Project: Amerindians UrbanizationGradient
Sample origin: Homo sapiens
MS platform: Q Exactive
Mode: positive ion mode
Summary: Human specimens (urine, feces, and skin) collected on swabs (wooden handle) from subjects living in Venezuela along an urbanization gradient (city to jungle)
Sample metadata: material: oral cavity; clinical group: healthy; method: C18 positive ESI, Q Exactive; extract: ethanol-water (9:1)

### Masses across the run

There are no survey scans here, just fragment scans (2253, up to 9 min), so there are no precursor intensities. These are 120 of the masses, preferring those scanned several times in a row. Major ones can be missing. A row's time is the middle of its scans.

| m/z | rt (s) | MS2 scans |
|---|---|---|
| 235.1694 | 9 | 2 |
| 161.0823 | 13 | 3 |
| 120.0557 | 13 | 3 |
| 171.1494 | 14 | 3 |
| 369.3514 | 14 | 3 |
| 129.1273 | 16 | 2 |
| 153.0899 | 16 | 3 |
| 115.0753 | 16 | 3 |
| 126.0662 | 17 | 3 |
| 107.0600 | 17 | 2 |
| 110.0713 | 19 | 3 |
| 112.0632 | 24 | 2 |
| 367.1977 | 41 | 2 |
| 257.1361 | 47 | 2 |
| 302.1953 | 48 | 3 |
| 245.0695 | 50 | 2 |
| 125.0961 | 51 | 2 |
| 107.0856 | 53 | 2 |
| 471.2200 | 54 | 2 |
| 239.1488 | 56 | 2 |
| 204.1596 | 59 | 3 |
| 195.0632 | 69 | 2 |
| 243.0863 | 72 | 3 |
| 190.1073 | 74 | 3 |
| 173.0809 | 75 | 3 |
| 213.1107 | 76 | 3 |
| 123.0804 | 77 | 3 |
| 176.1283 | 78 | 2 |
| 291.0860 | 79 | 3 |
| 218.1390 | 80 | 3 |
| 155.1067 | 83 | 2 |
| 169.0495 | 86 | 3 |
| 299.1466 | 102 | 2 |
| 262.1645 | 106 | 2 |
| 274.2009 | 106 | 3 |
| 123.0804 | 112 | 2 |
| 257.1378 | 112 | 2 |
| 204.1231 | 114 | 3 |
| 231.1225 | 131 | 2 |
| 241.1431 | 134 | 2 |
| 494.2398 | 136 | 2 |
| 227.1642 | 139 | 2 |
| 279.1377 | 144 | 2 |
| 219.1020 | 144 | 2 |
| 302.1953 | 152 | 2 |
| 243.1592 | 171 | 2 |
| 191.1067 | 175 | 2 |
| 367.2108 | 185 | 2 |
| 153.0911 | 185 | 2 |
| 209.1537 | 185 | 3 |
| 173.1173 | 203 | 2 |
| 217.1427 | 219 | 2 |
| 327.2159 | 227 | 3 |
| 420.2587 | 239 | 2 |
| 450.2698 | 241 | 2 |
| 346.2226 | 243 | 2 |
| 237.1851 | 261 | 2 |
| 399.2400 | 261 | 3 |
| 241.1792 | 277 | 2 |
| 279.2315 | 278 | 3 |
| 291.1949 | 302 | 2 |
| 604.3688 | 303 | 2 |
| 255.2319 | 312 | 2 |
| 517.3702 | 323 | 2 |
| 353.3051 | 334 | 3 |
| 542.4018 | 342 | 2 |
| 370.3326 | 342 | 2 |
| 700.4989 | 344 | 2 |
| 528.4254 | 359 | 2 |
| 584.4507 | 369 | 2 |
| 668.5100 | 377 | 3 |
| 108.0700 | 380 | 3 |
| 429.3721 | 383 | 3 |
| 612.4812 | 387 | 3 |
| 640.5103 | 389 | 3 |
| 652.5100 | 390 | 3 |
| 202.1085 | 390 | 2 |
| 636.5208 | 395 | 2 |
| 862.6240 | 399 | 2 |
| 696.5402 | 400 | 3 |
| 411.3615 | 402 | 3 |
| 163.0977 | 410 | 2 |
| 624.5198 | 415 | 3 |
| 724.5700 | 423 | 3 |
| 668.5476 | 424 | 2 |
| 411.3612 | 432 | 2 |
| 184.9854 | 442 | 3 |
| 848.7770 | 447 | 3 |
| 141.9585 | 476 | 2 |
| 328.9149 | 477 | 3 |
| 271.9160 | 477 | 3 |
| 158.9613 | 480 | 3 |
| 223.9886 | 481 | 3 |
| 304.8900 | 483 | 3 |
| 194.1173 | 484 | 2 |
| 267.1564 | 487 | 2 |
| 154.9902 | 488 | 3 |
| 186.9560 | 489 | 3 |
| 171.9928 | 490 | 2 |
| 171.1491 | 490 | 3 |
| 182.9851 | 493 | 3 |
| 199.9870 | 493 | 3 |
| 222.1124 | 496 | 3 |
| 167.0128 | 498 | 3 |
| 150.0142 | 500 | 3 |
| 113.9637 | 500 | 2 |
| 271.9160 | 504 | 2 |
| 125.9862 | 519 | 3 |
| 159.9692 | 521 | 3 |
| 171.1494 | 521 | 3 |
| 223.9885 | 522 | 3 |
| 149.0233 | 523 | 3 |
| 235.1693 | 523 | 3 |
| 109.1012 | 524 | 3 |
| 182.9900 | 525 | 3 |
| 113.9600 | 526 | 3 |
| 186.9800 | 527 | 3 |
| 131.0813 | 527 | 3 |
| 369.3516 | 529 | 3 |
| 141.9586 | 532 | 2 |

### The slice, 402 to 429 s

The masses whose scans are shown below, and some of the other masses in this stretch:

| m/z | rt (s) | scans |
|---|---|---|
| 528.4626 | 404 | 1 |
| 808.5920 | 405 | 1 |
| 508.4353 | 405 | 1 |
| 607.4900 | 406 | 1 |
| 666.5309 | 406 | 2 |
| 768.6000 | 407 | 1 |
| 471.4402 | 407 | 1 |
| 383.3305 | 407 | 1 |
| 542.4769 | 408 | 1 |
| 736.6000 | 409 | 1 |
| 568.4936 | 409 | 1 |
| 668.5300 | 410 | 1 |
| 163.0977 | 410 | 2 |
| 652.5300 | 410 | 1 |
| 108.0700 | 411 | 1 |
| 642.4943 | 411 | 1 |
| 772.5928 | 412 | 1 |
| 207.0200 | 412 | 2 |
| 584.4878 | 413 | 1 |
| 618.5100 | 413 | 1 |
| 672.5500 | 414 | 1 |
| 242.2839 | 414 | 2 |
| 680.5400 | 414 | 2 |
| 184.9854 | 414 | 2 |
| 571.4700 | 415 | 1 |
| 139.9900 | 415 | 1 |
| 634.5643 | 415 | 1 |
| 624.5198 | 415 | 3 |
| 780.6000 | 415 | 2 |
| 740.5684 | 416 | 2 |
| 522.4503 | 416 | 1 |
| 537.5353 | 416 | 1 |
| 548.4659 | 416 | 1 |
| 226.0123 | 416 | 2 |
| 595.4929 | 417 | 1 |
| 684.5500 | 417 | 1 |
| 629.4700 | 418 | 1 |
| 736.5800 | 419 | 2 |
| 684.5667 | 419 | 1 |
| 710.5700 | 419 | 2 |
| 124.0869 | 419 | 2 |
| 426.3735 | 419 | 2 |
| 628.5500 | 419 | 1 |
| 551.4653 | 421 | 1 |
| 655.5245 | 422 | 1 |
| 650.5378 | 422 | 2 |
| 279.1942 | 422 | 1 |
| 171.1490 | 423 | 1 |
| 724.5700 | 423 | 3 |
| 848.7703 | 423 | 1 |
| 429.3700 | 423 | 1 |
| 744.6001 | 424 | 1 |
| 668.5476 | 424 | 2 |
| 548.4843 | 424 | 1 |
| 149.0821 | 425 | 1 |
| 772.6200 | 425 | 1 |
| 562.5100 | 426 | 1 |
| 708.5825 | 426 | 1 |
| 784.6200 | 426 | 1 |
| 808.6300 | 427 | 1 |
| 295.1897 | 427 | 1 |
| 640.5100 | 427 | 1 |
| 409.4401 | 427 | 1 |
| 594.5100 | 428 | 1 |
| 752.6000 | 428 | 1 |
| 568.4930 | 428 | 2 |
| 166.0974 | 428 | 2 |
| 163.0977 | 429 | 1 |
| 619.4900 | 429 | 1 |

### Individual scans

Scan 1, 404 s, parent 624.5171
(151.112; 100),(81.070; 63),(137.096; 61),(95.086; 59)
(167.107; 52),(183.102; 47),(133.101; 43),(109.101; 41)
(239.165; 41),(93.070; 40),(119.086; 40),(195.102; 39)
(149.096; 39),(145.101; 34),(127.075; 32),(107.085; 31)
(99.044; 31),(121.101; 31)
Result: Ion formula probably C37H70NO6+.
Peaks: 81.070: C6H9+; 93.070: C7H9+; 95.086: C7H11+; 99.044: C5H7O2+; 107.085: C8H11+; 109.101: C8H13+; 119.086: C9H11+; 127.075: C7H11O2+; 137.096: C9H13O+; 145.101: C11H13+; 149.096: C10H13O+; 151.112: C10H15O+; 167.107: C10H15O2+; 183.102: C10H15O3+; 195.102: C11H15O3+; 239.165: C14H23O3+

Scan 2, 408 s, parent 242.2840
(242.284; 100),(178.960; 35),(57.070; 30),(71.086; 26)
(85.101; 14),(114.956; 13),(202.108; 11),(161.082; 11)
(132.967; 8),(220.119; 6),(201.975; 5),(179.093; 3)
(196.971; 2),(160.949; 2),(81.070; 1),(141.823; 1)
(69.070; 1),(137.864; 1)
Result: Composition C16H36N+; not identified further.

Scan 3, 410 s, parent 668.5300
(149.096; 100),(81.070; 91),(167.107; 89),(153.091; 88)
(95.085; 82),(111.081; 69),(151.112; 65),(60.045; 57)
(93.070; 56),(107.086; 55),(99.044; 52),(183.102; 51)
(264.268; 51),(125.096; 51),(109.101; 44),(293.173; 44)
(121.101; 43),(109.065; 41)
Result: Ranked ion formulas (unconfirmed): C35H74NO10+ 0.19. Small ions: 149.096 C10H13O+, 111.081 C7H11O+, 109.101 C8H13+, 107.086 C8H11+, 99.044 C5H7O2+, 95.085 C7H11+, 93.070 C7H9+, 81.070 C6H9+, 60.045 C2H6NO+.

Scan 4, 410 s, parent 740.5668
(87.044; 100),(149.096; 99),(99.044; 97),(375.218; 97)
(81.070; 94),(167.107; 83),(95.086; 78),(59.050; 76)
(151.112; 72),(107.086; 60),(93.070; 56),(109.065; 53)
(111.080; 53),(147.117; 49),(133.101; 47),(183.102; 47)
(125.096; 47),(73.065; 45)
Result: Likely the lipid HexCer 34:0;O3 (C40H79NO9, [M+Na]+). Another ion of the same compound would help confirm this.
Peaks: 59.050: C3H7O+; 73.065: C4H9O+; 81.070: C6H9+; 87.044: C4H7O2+; 93.070: C7H9+; 95.086: C7H11+; 99.044: C5H7O2+; 107.086: C8H11+; 109.065: C7H9O+; 111.080: C7H11O+; 147.117: C11H15+; 149.096: C10H13O+; 151.112: C10H15O+; 167.107: C10H15O2+; 183.102: C10H15O3+; 375.218: C22H31O5+

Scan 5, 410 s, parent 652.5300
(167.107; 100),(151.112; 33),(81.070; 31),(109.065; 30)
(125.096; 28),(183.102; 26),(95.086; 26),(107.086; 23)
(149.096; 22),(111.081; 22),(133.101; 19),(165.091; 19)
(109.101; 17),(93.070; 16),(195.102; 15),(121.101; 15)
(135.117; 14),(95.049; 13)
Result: Ion formula probably C42H70NO4+. Another ion of the same compound would help confirm this.
Peaks: 81.070: C6H9+; 93.070: C7H9+; 95.049: C6H7O+; 95.086: C7H11+; 107.086: C8H11+; 109.065: C7H9O+; 109.101: C8H13+; 111.081: C7H11O+; 135.117: C10H15+; 149.096: C10H13O+; 151.112: C10H15O+; 165.091: C10H13O2+; 167.107: C10H15O2+; 183.102: C10H15O3+; 195.102: C11H15O3+

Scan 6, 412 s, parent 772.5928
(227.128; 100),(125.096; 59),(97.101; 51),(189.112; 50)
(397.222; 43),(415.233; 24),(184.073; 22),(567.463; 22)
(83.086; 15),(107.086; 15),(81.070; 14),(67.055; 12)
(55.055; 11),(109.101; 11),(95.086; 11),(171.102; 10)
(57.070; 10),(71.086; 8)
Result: Ion formula probably C43H82NO10+.
Peaks: 55.055: C4H7+; 57.070: C4H9+; 67.055: C5H7+; 71.086: C5H11+; 81.070: C6H9+; 83.086: C6H11+; 95.086: C7H11+; 97.101: C7H13+; 107.086: C8H11+; 109.101: C8H13+; 171.102: C9H15O3+; 189.112: C9H17O4+; 227.128: C12H19O4+; 397.222: C21H33O7+; 415.233: C21H35O8+; 567.463: C34H63O6+

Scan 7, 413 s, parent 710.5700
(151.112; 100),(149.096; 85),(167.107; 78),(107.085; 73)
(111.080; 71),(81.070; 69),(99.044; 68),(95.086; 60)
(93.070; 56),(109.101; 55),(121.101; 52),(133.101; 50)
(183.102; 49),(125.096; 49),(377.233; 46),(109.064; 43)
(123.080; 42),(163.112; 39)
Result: Ranked ion formulas (unconfirmed): C45H76NO5+ 0.36. Small ions: 163.112 C11H15O+, 149.096 C10H13O+, 111.080 C7H11O+, 109.101 C8H13+, 107.085 C8H11+, 99.044 C5H7O2+, 95.086 C7H11+, 93.070 C7H9+, 81.070 C6H9+.

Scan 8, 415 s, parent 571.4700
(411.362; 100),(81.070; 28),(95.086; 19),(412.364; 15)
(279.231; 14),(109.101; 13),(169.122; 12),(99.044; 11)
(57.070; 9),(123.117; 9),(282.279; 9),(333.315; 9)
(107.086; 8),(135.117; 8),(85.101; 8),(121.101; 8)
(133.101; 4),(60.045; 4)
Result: Ranked ion formulas (unconfirmed): C32H63N2O6+ 0.23; C37H63O4+ 0.20. Small ions: 135.117 C10H15+, 123.117 C9H15+, 109.101 C8H13+, 107.086 C8H11+, 99.044 C5H7O2+, 95.086 C7H11+, 85.101 C6H13+, 81.070 C6H9+, 57.070 C4H9+.

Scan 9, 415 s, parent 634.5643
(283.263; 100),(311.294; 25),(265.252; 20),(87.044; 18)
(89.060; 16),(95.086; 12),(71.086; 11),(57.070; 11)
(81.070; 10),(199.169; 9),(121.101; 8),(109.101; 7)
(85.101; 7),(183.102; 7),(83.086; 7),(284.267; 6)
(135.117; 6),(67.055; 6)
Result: Ranked ion formulas (unconfirmed): C36H76NO7+ 0.09. Small ions: 135.117 C10H15+, 109.101 C8H13+, 95.086 C7H11+, 89.060 C4H9O2+, 87.044 C4H7O2+, 85.101 C6H13+, 83.086 C6H11+, 81.070 C6H9+, 71.086 C5H11+, 67.055 C5H7+, 57.070 C4H9+. Often a marker: 89.060 (polyethylene glycol unit); isomers are possible.

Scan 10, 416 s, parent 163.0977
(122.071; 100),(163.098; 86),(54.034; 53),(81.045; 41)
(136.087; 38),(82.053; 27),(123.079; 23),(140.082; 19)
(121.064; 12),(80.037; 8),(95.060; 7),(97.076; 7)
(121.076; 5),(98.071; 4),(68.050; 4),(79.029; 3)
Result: Composition C8H11N4+; not identified further.
Peaks: 54.034: C3H4N+; 68.050: C4H6N+; 81.045: C4H5N2+; 95.060: C5H7N2+; 97.076: C5H9N2+; 98.071: C4H8N3+; 121.064: C6H7N3+•; 121.076: C7H9N2+; 122.071: C6H8N3+; 136.087: C7H10N3+; 163.098: C8H11N4+ precursor

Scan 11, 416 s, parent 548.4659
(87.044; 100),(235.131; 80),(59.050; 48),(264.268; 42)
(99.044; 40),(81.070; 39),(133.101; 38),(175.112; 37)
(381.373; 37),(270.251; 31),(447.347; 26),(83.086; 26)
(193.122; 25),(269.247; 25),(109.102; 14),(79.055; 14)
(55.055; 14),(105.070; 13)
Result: Small ions: 109.102 C8H13+, 105.070 C8H9+, 99.044 C5H7O2+, 87.044 C4H7O2+, 83.086 C6H11+, 81.070 C6H9+, 79.055 C6H7+, 59.050 C3H7O+, 55.055 C4H7+.

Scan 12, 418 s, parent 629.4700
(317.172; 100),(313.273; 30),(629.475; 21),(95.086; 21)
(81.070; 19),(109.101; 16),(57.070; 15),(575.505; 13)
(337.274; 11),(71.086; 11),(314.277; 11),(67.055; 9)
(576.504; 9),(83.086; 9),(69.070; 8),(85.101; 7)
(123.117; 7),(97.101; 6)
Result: Small ions: 123.117 C9H15+, 109.101 C8H13+, 97.101 C7H13+, 95.086 C7H11+, 85.101 C6H13+, 83.086 C6H11+, 81.070 C6H9+, 71.086 C5H11+, 69.070 C5H9+, 67.055 C5H7+, 57.070 C4H9+.

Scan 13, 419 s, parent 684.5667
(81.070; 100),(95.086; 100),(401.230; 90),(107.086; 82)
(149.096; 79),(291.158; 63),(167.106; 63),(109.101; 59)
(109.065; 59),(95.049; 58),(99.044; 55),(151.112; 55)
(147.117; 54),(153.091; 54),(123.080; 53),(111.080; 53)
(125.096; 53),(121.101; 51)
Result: Small ions: 151.112 C10H15O+, 149.096 C10H13O+, 147.117 C11H15+, 109.101 C8H13+, 107.086 C8H11+, 99.044 C5H7O2+, 95.086 C7H11+, 95.049 C6H7O+, 81.070 C6H9+.

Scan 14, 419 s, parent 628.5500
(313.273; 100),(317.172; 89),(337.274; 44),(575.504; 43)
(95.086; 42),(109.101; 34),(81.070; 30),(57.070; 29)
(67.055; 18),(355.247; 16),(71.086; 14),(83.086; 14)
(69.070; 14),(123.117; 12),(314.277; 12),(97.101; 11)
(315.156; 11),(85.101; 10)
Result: Small ions: 123.117 C9H15+, 109.101 C8H13+, 97.101 C7H13+, 95.086 C7H11+, 85.101 C6H13+, 83.086 C6H11+, 81.070 C6H9+, 71.086 C5H11+, 69.070 C5H9+, 67.055 C5H7+, 57.070 C4H9+.

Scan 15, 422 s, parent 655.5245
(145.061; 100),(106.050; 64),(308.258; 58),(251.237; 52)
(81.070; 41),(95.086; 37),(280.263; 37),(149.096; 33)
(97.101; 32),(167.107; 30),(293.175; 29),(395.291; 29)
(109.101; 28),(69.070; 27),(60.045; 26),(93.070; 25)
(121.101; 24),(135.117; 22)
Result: C37H71N2O7+; most likely C37H70N2O7 as [M+H]+. No structure assigned.
Peaks: 60.045: C2H6NO+; 69.070: C5H9+; 81.070: C6H9+; 93.070: C7H9+; 95.086: C7H11+; 97.101: C7H13+; 106.050: C3H8NO3+; 109.101: C8H13+; 135.117: C10H15+; 145.061: C5H9N2O3+; 149.096: C10H13O+; 167.107: C10H15O2+; 251.237: C17H31O+; 280.263: C18H34NO+; 293.175: C17H25O4+; 308.258: C19H34NO2+; 395.291: C22H39N2O4+

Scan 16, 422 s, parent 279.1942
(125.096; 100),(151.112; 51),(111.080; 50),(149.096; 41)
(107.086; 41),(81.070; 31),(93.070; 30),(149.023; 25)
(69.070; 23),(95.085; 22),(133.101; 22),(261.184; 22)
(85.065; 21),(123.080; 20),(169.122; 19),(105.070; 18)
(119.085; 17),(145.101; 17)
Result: Composition C17H27O3+; not identified further.
Peaks: 69.070: C5H9+; 81.070: C6H9+; 85.065: C5H9O+; 93.070: C7H9+; 95.085: C7H11+; 105.070: C8H9+; 107.086: C8H11+; 111.080: C7H11O+; 119.085: C9H11+; 145.101: C11H13+; 149.096: C10H13O+; 151.112: C10H15O+; 169.122: C10H17O2+; 261.184: C17H25O2+

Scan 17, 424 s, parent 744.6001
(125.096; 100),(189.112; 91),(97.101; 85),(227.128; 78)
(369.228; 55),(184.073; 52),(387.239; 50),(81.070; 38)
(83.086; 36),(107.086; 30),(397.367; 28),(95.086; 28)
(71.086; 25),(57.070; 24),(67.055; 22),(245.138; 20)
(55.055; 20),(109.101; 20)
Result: Ranked ion formulas (unconfirmed): C42H82NO9+ 0.65. Top candidate: [M+H]+ of C42H81NO9. Assuming C42H82NO9+: assigned ions: 397.367 C25H49O3+, 387.239 C20H35O7+, 369.228 C20H33O6+, 245.138 C12H21O5+, 227.128 C12H19O4+, 189.112 C9H17O4+, 109.101 C8H13+, 107.086 C8H11+, 97.101 C7H13+, 95.086 C7H11+, 83.086 C6H11+, 81.070 C6H9+, 71.086 C5H11+, 67.055 C5H7+, 57.070 C4H9+, 55.055 C4H7+.

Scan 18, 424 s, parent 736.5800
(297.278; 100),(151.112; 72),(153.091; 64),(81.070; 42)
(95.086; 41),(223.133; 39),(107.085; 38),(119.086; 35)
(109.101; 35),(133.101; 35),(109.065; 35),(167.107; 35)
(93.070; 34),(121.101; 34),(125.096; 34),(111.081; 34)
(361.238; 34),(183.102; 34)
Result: Small ions: 151.112 C10H15O+, 119.086 C9H11+, 111.081 C7H11O+, 109.101 C8H13+, 107.085 C8H11+, 95.086 C7H11+, 93.070 C7H9+, 81.070 C6H9+.

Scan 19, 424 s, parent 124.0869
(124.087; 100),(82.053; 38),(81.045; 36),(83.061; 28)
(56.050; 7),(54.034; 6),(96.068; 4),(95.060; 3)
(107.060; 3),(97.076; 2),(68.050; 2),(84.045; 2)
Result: Composition C6H10N3+; not identified further.
Peaks: 54.034: C3H4N+; 56.050: C3H6N+; 68.050: C4H6N+; 81.045: C4H5N2+; 83.061: C4H7N2+; 95.060: C5H7N2+; 97.076: C5H9N2+; 107.060: C6H7N2+; 124.087: C6H10N3+ precursor

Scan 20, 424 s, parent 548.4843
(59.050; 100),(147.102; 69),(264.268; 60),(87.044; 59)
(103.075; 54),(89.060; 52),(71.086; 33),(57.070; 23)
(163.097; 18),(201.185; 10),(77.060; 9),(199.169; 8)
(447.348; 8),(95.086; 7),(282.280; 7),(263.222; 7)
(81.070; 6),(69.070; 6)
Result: Small ions: 147.102 C7H15O3+, 103.075 C5H11O2+, 95.086 C7H11+, 89.060 C4H9O2+, 87.044 C4H7O2+, 81.070 C6H9+, 77.060 C3H9O2+, 71.086 C5H11+, 69.070 C5H9+, 59.050 C3H7O+, 57.070 C4H9+. Often a marker: 89.060 (polyethylene glycol unit); isomers are possible.

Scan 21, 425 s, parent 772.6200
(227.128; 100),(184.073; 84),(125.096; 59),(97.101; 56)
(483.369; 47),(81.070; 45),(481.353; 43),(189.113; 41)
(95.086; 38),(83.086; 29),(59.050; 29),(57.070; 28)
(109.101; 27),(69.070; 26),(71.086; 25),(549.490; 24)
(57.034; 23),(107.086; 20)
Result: [M+H]+ of PC O-36:2, C44H86NO7P (rule-based lipid annotation). Only the total of carbons and double bonds is known.
Peaks: 57.034: C3H5O+; 57.070: C4H9+; 59.050: C3H7O+; 69.070: C5H9+; 71.086: C5H11+; 81.070: C6H9+; 83.086: C6H11+; 95.086: C7H11+; 97.101: C7H13+; 107.086: C8H11+; 109.101: C8H13+; 184.073: C5H15NO4P+; 189.113: C9H17O4+; 227.128: C12H19O4+; 549.490: C35H65O4+

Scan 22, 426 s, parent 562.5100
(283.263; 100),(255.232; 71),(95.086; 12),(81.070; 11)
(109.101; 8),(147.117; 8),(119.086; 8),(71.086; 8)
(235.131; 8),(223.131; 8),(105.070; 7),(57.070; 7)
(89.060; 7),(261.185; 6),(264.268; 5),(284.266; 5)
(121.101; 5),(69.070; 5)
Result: Small ions: 147.117 C11H15+, 119.086 C9H11+, 109.101 C8H13+, 105.070 C8H9+, 95.086 C7H11+, 89.060 C4H9O2+, 81.070 C6H9+, 71.086 C5H11+, 57.070 C4H9+.

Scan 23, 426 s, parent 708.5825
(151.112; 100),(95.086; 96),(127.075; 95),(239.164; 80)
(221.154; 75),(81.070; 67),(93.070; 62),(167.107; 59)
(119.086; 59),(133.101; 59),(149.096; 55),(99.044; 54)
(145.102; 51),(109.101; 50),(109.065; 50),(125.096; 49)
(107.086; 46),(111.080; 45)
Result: Small ions: 151.112 C10H15O+, 149.096 C10H13O+, 145.102 C11H13+, 127.075 C7H11O2+, 119.086 C9H11+, 109.101 C8H13+, 109.065 C7H9O+, 107.086 C8H11+, 95.086 C7H11+, 93.070 C7H9+, 81.070 C6H9+.

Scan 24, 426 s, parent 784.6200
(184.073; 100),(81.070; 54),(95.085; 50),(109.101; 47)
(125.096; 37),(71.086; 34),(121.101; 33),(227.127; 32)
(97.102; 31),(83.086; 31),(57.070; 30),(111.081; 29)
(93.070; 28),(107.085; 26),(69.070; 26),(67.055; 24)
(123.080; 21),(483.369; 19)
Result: Ion formula probably C45H87NO7P+.
Peaks: 57.070: C4H9+; 67.055: C5H7+; 69.070: C5H9+; 71.086: C5H11+; 81.070: C6H9+; 83.086: C6H11+; 93.070: C7H9+; 95.085: C7H11+; 97.102: C7H13+; 107.085: C8H11+; 109.101: C8H13+; 111.081: C7H11O+; 184.073: C5H15NO4P+; 227.127: C12H19O4+

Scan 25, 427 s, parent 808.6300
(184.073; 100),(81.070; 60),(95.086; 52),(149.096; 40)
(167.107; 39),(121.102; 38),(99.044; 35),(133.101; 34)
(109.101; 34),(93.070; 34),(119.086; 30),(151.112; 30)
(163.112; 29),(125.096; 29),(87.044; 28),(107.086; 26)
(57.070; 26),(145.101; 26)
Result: Small ions: 163.112 C11H15O+, 149.096 C10H13O+, 145.101 C11H13+, 119.086 C9H11+, 109.101 C8H13+, 107.086 C8H11+, 99.044 C5H7O2+, 95.086 C7H11+, 93.070 C7H9+, 87.044 C4H7O2+, 81.070 C6H9+, 57.070 C4H9+.

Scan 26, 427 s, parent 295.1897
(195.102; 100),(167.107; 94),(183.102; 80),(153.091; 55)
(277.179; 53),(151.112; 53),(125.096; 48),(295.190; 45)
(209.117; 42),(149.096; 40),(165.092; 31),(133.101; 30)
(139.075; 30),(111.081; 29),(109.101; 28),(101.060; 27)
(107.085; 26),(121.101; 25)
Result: Composition C17H27O4+; not identified further.
Peaks: 101.060: C5H9O2+; 107.085: C8H11+; 109.101: C8H13+; 111.081: C7H11O+; 139.075: C8H11O2+; 149.096: C10H13O+; 151.112: C10H15O+; 153.091: C9H13O2+; 165.092: C10H13O2+; 167.107: C10H15O2+; 183.102: C10H15O3+; 195.102: C11H15O3+; 209.117: C12H17O3+; 277.179: C17H25O3+; 295.190: C17H27O4+ precursor

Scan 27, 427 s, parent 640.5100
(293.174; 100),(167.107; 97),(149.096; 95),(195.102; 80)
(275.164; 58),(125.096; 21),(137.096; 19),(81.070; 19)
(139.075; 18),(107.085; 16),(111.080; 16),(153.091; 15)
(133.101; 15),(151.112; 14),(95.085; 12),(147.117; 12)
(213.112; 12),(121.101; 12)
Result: Small ions: 151.112 C10H15O+, 149.096 C10H13O+, 147.117 C11H15+, 107.085 C8H11+, 95.085 C7H11+, 81.070 C6H9+.

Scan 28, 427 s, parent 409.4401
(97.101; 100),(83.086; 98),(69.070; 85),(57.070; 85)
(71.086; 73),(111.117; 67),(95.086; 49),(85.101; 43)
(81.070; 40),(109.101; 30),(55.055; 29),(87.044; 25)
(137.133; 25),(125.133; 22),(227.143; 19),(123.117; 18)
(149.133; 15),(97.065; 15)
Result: C28H57O+; most likely C28H56O as [M+H]+. No structure assigned.
Peaks: 55.055: C4H7+; 57.070: C4H9+; 69.070: C5H9+; 71.086: C5H11+; 81.070: C6H9+; 83.086: C6H11+; 85.101: C6H13+; 95.086: C7H11+; 97.101: C7H13+; 109.101: C8H13+; 111.117: C8H15+; 123.117: C9H15+; 125.133: C9H17+; 137.133: C10H17+

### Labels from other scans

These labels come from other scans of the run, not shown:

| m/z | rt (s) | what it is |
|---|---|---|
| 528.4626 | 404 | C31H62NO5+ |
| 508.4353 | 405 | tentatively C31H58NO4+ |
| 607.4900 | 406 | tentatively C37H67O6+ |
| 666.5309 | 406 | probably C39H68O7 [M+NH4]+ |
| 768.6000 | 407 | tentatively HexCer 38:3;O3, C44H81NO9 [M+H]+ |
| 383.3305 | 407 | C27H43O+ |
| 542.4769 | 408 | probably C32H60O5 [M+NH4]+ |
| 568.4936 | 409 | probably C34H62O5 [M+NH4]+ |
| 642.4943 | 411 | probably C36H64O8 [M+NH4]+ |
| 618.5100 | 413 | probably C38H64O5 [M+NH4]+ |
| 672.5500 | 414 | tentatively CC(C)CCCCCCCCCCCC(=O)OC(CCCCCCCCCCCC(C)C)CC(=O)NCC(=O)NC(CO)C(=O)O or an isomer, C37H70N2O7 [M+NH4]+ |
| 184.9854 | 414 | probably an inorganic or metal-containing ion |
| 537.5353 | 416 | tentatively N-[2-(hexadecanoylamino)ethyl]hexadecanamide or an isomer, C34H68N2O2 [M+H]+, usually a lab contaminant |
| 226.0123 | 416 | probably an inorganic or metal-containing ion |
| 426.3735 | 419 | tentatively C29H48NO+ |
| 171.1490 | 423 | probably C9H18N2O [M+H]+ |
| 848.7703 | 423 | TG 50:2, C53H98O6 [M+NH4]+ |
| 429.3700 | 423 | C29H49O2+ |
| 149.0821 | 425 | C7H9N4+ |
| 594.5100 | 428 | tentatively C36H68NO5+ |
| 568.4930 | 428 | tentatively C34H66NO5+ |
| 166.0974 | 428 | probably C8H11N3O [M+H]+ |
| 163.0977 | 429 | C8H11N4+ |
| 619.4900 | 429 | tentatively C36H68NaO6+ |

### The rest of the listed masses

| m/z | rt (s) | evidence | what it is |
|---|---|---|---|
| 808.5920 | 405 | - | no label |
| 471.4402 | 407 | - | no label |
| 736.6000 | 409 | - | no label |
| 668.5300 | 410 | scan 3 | no label |
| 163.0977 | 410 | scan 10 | C8H11N4+ |
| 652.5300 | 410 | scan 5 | tentatively C42H70NO4+ |
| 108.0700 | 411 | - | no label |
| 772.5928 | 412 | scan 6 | tentatively C43H82NO10+ |
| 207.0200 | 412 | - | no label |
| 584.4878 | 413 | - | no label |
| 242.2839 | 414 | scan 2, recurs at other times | probably C16H36N+ (perhaps background, or a peak's tail) |
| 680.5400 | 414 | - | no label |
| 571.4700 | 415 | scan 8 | no label |
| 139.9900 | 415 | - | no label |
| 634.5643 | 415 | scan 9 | no label |
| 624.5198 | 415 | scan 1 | tentatively C37H70NO6+ |
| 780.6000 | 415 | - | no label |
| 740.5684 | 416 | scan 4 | likely HexCer 34:0;O3, C40H79NO9 [M+Na]+ |
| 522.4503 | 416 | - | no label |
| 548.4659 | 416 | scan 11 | no label |
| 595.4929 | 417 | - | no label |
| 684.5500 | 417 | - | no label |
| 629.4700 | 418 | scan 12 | no label |
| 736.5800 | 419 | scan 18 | no label |
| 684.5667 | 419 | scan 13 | no label |
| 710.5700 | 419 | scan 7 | no label |
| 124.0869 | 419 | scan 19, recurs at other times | C6H10N3+ (perhaps background, or a peak's tail) |
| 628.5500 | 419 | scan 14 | no label |
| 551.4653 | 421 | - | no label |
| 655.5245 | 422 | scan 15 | probably C37H70N2O7 [M+H]+ |
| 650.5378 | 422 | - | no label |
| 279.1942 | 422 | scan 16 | C17H27O3+ |
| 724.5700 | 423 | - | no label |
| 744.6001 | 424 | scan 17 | no label |
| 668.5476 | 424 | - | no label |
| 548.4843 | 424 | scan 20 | no label |
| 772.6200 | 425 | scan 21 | PC O-36:2, C44H86NO7P [M+H]+ |
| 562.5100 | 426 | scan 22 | no label |
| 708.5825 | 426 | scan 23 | no label |
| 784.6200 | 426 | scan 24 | tentatively C45H87NO7P+ |
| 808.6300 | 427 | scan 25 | no label |
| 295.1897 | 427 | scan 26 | C17H27O4+ |
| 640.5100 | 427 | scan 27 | no label |
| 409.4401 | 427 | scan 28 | probably C28H56O [M+H]+ |
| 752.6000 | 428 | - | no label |